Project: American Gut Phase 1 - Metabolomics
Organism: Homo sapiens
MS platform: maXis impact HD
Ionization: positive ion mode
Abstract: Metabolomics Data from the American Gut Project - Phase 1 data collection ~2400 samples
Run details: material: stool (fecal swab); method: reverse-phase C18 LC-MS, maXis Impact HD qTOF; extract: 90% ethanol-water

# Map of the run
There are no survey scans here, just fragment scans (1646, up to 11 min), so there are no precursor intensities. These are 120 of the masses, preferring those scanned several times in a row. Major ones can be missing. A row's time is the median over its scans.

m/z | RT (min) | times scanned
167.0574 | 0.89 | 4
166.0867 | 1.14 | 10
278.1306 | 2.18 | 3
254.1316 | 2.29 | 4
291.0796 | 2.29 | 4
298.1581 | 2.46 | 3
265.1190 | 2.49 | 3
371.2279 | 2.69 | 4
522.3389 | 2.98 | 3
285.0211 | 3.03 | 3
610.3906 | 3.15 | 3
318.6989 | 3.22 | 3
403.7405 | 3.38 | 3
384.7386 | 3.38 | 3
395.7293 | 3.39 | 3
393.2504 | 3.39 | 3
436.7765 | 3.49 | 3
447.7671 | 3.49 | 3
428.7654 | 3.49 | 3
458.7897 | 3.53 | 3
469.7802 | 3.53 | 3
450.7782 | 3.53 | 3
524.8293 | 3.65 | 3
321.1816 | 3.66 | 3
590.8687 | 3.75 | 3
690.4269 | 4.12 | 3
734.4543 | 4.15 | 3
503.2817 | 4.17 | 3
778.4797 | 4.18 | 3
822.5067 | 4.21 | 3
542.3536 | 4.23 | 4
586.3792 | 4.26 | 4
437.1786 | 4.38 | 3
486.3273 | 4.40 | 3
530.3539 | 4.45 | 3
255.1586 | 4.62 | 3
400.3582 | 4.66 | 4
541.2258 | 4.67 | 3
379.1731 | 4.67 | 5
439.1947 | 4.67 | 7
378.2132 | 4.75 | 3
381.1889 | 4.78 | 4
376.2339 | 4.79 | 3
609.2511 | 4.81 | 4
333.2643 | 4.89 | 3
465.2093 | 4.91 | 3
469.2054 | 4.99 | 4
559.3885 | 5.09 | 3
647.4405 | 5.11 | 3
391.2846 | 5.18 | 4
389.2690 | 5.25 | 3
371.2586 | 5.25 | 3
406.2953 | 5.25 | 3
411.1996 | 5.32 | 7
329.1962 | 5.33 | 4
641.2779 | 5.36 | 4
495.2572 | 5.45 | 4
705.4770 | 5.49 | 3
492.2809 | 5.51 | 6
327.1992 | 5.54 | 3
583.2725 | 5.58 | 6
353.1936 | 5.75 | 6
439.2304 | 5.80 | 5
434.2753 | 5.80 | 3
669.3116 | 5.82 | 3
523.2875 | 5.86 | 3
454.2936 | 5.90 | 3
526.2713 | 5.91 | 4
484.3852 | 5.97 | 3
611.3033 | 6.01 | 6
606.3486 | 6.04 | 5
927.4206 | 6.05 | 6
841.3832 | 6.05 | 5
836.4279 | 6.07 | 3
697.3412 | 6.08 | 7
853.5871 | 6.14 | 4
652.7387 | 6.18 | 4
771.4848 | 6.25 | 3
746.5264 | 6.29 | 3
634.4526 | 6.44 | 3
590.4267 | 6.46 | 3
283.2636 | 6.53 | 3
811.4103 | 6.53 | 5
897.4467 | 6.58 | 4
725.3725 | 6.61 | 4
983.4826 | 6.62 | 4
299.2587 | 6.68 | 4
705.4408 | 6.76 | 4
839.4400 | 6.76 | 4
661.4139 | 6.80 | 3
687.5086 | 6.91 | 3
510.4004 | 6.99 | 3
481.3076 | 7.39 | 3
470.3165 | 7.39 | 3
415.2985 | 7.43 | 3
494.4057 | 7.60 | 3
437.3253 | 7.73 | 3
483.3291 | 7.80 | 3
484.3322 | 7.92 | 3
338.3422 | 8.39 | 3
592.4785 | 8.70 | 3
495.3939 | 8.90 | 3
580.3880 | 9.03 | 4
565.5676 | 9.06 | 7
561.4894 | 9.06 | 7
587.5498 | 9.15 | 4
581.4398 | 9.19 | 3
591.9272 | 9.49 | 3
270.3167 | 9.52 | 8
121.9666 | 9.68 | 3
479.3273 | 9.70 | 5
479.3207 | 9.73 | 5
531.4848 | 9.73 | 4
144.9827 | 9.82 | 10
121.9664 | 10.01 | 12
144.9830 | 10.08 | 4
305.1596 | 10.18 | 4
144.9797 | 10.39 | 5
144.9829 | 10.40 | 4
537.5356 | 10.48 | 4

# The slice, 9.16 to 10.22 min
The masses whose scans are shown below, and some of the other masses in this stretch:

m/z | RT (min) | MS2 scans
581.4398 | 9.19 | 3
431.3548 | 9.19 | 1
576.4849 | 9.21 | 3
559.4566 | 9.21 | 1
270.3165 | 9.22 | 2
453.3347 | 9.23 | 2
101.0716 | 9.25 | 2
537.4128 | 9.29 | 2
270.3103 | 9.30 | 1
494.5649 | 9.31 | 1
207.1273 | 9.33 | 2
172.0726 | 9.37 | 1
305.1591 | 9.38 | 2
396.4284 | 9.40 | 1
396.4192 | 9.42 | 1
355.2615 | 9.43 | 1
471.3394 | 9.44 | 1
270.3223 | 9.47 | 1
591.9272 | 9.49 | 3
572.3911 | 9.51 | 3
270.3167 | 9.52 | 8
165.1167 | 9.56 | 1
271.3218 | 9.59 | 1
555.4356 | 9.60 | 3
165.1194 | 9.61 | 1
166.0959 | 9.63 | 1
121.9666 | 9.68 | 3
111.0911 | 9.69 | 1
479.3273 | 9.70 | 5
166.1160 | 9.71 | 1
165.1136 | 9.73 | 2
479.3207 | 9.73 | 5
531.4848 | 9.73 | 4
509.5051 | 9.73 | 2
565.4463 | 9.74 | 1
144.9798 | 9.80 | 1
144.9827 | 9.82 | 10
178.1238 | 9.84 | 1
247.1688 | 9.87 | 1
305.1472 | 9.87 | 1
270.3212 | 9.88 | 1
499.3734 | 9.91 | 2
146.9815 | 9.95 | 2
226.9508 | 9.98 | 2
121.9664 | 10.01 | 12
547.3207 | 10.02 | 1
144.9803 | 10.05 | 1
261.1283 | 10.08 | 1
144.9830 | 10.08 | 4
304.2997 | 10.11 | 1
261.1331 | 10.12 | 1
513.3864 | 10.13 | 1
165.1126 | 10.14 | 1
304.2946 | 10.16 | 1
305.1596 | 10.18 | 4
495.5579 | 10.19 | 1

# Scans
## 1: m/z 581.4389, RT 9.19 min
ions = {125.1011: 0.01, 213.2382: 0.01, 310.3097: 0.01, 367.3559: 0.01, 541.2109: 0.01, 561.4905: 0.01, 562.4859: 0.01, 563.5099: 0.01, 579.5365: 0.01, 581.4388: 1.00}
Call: The ion is C32H62NaO7+. Another ion of the same compound would help confirm this.

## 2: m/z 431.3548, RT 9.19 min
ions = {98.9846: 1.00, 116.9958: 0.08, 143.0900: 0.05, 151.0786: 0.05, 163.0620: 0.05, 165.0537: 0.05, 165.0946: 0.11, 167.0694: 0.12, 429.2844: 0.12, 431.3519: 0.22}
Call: Tentative composition C28H47O3+. A better scan would help confirm this. Some main peaks are unassigned, so the spectrum may be mixed.

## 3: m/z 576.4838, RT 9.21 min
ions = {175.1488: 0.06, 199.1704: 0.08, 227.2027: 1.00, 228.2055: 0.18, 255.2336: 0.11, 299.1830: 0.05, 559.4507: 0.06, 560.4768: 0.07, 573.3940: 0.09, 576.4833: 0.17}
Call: Tentative composition C32H66NO7+. Another ion of the same compound would help confirm this.

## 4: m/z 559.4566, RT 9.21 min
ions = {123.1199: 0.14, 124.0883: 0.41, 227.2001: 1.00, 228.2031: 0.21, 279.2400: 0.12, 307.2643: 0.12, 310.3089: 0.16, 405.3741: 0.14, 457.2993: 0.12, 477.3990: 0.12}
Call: Tentative composition C32H63O7+.
Assigned peaks: 227.2001 = C14H27O2+; 307.2643 = C20H35O2+
Possible structures for C32H62O7 [M+H]+ (probability): CCCCCCCCCCCC(=O)OCCOCCOCCOCCOC(=O)CCCCCCCCCCC 20%; none of these 80%

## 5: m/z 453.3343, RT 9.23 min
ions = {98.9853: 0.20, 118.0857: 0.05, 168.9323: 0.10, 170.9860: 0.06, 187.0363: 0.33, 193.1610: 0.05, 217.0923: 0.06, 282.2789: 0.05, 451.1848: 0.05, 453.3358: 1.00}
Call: Tentative composition C30H45O3+. A better scan would help confirm this.

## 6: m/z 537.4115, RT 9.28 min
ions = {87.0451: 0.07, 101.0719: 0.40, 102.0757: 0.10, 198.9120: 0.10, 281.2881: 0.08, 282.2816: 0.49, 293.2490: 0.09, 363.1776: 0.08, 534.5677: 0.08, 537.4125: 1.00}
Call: Tentative composition C30H58NaO6+. Another ion of the same compound would help confirm this.

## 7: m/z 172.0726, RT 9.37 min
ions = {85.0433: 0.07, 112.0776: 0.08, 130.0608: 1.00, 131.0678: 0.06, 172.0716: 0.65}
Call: Likely formula C6H9N3O3 ([M+H]+, ion C6H10N3O3+). A better scan would help confirm this.
Assigned peaks: 130.0608 = C4H8N3O2+ (C2H2O lost); 172.0716 = precursor

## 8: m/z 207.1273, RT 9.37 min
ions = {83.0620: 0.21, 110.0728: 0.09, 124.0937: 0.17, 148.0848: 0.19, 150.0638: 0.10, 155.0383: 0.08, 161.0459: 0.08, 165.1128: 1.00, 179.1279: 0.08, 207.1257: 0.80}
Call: Formula: undetermined. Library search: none.

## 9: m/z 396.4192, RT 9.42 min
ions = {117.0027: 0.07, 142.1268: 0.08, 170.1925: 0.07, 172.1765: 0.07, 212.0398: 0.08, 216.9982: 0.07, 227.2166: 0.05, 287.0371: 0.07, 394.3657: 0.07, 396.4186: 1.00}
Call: Tentative composition C26H54NO+. A better scan would help confirm this.

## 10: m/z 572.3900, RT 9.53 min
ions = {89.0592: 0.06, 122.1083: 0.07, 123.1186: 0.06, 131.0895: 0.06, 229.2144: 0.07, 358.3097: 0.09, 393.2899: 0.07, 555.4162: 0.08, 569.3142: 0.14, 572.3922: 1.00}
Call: Small ions: 89.0592 C4H9O2+. Often a marker: 89.0592 (polyethylene glycol unit); isomers are possible. Formula: undetermined. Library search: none.

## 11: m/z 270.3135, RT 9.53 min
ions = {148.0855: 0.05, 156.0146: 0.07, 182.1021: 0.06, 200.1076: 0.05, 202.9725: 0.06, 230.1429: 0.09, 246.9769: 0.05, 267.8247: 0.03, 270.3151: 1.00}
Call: Tentative composition C18H40N+. A better scan would help confirm this.

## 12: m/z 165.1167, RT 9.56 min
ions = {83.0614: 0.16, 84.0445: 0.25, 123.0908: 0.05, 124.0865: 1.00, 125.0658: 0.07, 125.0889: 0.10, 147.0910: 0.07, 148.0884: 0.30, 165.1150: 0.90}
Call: Formula: undetermined. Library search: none.

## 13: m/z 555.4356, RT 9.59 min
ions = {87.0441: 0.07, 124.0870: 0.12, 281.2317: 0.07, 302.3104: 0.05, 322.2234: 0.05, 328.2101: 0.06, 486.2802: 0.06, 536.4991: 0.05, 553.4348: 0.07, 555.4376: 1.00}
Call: Small ions: 87.0441 C4H7O2+. Formula: undetermined. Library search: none.

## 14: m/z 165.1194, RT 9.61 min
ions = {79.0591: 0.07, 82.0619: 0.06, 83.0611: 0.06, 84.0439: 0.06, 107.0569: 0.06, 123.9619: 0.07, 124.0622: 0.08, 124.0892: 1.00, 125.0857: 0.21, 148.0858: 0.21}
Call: Formula: undetermined. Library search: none.

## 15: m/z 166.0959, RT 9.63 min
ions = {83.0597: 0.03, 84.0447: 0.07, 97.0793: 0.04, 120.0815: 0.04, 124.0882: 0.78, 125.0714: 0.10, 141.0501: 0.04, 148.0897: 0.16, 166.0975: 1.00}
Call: Likely formula C8H11N3O ([M+H]+, ion C8H12N3O+).

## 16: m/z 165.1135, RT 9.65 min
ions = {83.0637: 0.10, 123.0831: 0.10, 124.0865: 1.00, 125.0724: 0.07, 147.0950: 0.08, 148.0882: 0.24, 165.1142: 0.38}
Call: The ion is C8H13N4+. A better scan would help confirm this.
Assigned peaks: 124.0865 = C6H10N3+ (C2H3N lost); 165.1142 = precursor

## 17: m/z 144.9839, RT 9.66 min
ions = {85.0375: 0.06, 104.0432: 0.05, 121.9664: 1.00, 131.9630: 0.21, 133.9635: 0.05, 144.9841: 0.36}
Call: Tentative composition C5H2N2NaS+. A better scan would help confirm this. Some main peaks are unassigned, so the spectrum may be mixed.

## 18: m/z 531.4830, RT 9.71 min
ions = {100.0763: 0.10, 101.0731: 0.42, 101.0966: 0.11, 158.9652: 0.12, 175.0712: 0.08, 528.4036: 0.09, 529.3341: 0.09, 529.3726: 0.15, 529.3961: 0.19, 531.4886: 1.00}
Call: Tentative composition C32H64N2NaO2+. Another ion of the same compound would help confirm this.

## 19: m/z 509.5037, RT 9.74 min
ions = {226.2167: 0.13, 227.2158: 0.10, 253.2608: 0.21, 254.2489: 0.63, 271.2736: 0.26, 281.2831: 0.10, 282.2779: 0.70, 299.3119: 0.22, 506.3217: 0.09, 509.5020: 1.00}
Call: Tentative composition C32H65N2O2+.
Assigned peaks: 226.2167 = C14H28NO+; 254.2489 = C16H32NO+; 271.2736 = C16H35N2O+; 281.2831 = C19H37O+; 282.2779 = C18H36NO+; 509.5020 = precursor
Possible structures for C32H64N2O2 [M+H]+ (probability): N-[2-(tetradecanoylamino)ethyl]hexadecanamide, CCCCCCCCCCCCCCCC(=O)NCCNC(=O)CCCCCCCCCCCCC 12%; N-[4-(tetradecanoylamino)butyl]tetradecanamide, CCCCCCCCCCCCCC(=O)NCCCCNC(=O)CCCCCCCCCCCCC 5%; none of these 83%

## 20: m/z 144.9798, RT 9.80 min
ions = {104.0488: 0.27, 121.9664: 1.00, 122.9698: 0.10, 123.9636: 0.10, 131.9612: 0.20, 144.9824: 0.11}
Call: Reads as inorganic or metal-containing ion.

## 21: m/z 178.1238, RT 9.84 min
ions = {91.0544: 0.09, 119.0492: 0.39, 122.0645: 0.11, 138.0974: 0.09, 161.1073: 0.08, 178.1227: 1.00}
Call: The ion is C11H16NO+. A better scan would help confirm this.
Assigned peaks: 91.0544 = C7H7+ (C4H9NO lost); 119.0492 = C8H7O+ (C3H9N lost); 178.1227 = precursor

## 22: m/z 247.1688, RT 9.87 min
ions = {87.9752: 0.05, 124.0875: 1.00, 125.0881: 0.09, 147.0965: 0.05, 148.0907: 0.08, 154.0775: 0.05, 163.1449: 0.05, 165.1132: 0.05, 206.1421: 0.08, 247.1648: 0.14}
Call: The ion is C16H23O2+. A better scan would help confirm this.

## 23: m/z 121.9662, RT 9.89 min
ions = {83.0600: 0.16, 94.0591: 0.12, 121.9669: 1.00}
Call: Reads as inorganic or metal-containing ion. A better scan would help confirm this.

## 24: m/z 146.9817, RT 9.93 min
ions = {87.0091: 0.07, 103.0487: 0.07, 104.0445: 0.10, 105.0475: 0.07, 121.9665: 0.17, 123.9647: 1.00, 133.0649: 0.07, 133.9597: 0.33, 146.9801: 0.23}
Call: Reads as inorganic or metal-containing ion.

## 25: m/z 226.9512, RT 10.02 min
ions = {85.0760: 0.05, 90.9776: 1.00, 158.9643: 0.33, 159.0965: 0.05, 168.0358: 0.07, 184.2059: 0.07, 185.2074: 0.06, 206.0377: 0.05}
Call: Reads as salt cluster ion.

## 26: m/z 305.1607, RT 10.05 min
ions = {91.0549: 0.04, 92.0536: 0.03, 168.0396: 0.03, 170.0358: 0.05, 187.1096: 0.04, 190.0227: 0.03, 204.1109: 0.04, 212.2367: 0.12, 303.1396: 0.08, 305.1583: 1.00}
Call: Small ions: 168.0396 C6H6N3O3+, 91.0549 C7H7+. Often a marker: 91.0549 (benzyl or tropylium); isomers are possible. Formula: undetermined. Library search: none.

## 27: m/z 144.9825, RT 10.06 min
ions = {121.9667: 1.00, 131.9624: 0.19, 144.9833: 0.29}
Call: Reads as inorganic or metal-containing ion.

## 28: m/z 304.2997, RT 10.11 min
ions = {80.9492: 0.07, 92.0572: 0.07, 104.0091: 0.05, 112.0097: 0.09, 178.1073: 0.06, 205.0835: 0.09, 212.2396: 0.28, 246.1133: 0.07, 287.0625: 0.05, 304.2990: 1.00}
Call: Tentative composition C21H38N+.

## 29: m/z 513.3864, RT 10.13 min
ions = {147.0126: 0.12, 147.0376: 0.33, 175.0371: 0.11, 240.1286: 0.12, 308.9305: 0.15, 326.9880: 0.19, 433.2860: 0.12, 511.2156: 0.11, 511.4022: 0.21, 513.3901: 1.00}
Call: Formula: undetermined. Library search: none.

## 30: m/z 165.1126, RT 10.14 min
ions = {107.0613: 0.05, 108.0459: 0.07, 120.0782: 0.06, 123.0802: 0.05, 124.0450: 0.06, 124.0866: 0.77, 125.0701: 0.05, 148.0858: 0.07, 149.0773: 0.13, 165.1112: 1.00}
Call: Formula candidates: C8H13N4+ 0.71. Assuming C8H13N4+: assigned product ions: 148.0858 C8H10N3+, 124.0866 C6H10N3+. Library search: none.

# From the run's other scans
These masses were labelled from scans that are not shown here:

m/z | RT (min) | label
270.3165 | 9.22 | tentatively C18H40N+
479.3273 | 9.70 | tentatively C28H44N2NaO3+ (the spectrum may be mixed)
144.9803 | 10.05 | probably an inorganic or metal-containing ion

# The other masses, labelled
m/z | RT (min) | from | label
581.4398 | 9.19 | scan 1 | probably C32H62NaO7+
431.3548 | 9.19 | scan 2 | tentatively C28H47O3+ (the spectrum may be mixed)
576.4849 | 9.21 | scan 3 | tentatively C32H66NO7+
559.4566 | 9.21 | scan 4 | tentatively C32H63O7+
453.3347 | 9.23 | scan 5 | tentatively C30H45O3+
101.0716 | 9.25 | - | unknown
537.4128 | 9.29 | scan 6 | tentatively C30H58NaO6+
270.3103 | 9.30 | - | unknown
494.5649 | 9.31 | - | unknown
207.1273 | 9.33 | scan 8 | unknown
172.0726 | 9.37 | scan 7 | probably C6H9N3O3 [M+H]+
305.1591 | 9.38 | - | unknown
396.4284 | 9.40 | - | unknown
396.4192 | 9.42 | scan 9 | tentatively C26H54NO+
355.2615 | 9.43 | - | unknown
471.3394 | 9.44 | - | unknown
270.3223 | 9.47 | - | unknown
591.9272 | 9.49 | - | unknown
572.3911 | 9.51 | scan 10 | unknown
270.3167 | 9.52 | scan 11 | tentatively C18H40N+
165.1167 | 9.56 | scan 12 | unknown
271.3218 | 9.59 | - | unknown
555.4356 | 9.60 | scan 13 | unknown
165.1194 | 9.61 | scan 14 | unknown
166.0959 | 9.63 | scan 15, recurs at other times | probably C8H11N3O [M+H]+ (perhaps background, or a peak's tail)
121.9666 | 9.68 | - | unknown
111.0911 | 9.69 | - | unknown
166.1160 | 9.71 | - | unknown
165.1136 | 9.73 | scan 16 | probably C8H13N4+
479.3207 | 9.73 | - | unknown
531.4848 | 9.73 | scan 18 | tentatively C32H64N2NaO2+
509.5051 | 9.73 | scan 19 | tentatively C32H65N2O2+
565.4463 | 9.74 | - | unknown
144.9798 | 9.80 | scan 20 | probably an inorganic or metal-containing ion
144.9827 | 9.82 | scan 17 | tentatively C5H2N2NaS+ (the spectrum may be mixed)
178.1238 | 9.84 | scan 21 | probably C11H16NO+
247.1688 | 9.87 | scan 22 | probably C16H23O2+
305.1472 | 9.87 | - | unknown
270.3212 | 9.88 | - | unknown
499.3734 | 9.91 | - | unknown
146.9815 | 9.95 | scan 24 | probably an inorganic or metal-containing ion
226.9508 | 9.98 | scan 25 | probably a salt cluster ion
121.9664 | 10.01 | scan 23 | probably an inorganic or metal-containing ion
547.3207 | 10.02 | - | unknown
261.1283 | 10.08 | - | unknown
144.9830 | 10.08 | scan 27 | probably an inorganic or metal-containing ion
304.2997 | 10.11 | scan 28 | tentatively C21H38N+
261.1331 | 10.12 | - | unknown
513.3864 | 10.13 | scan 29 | unknown
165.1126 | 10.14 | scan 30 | unknown
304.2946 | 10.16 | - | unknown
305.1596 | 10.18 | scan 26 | unknown
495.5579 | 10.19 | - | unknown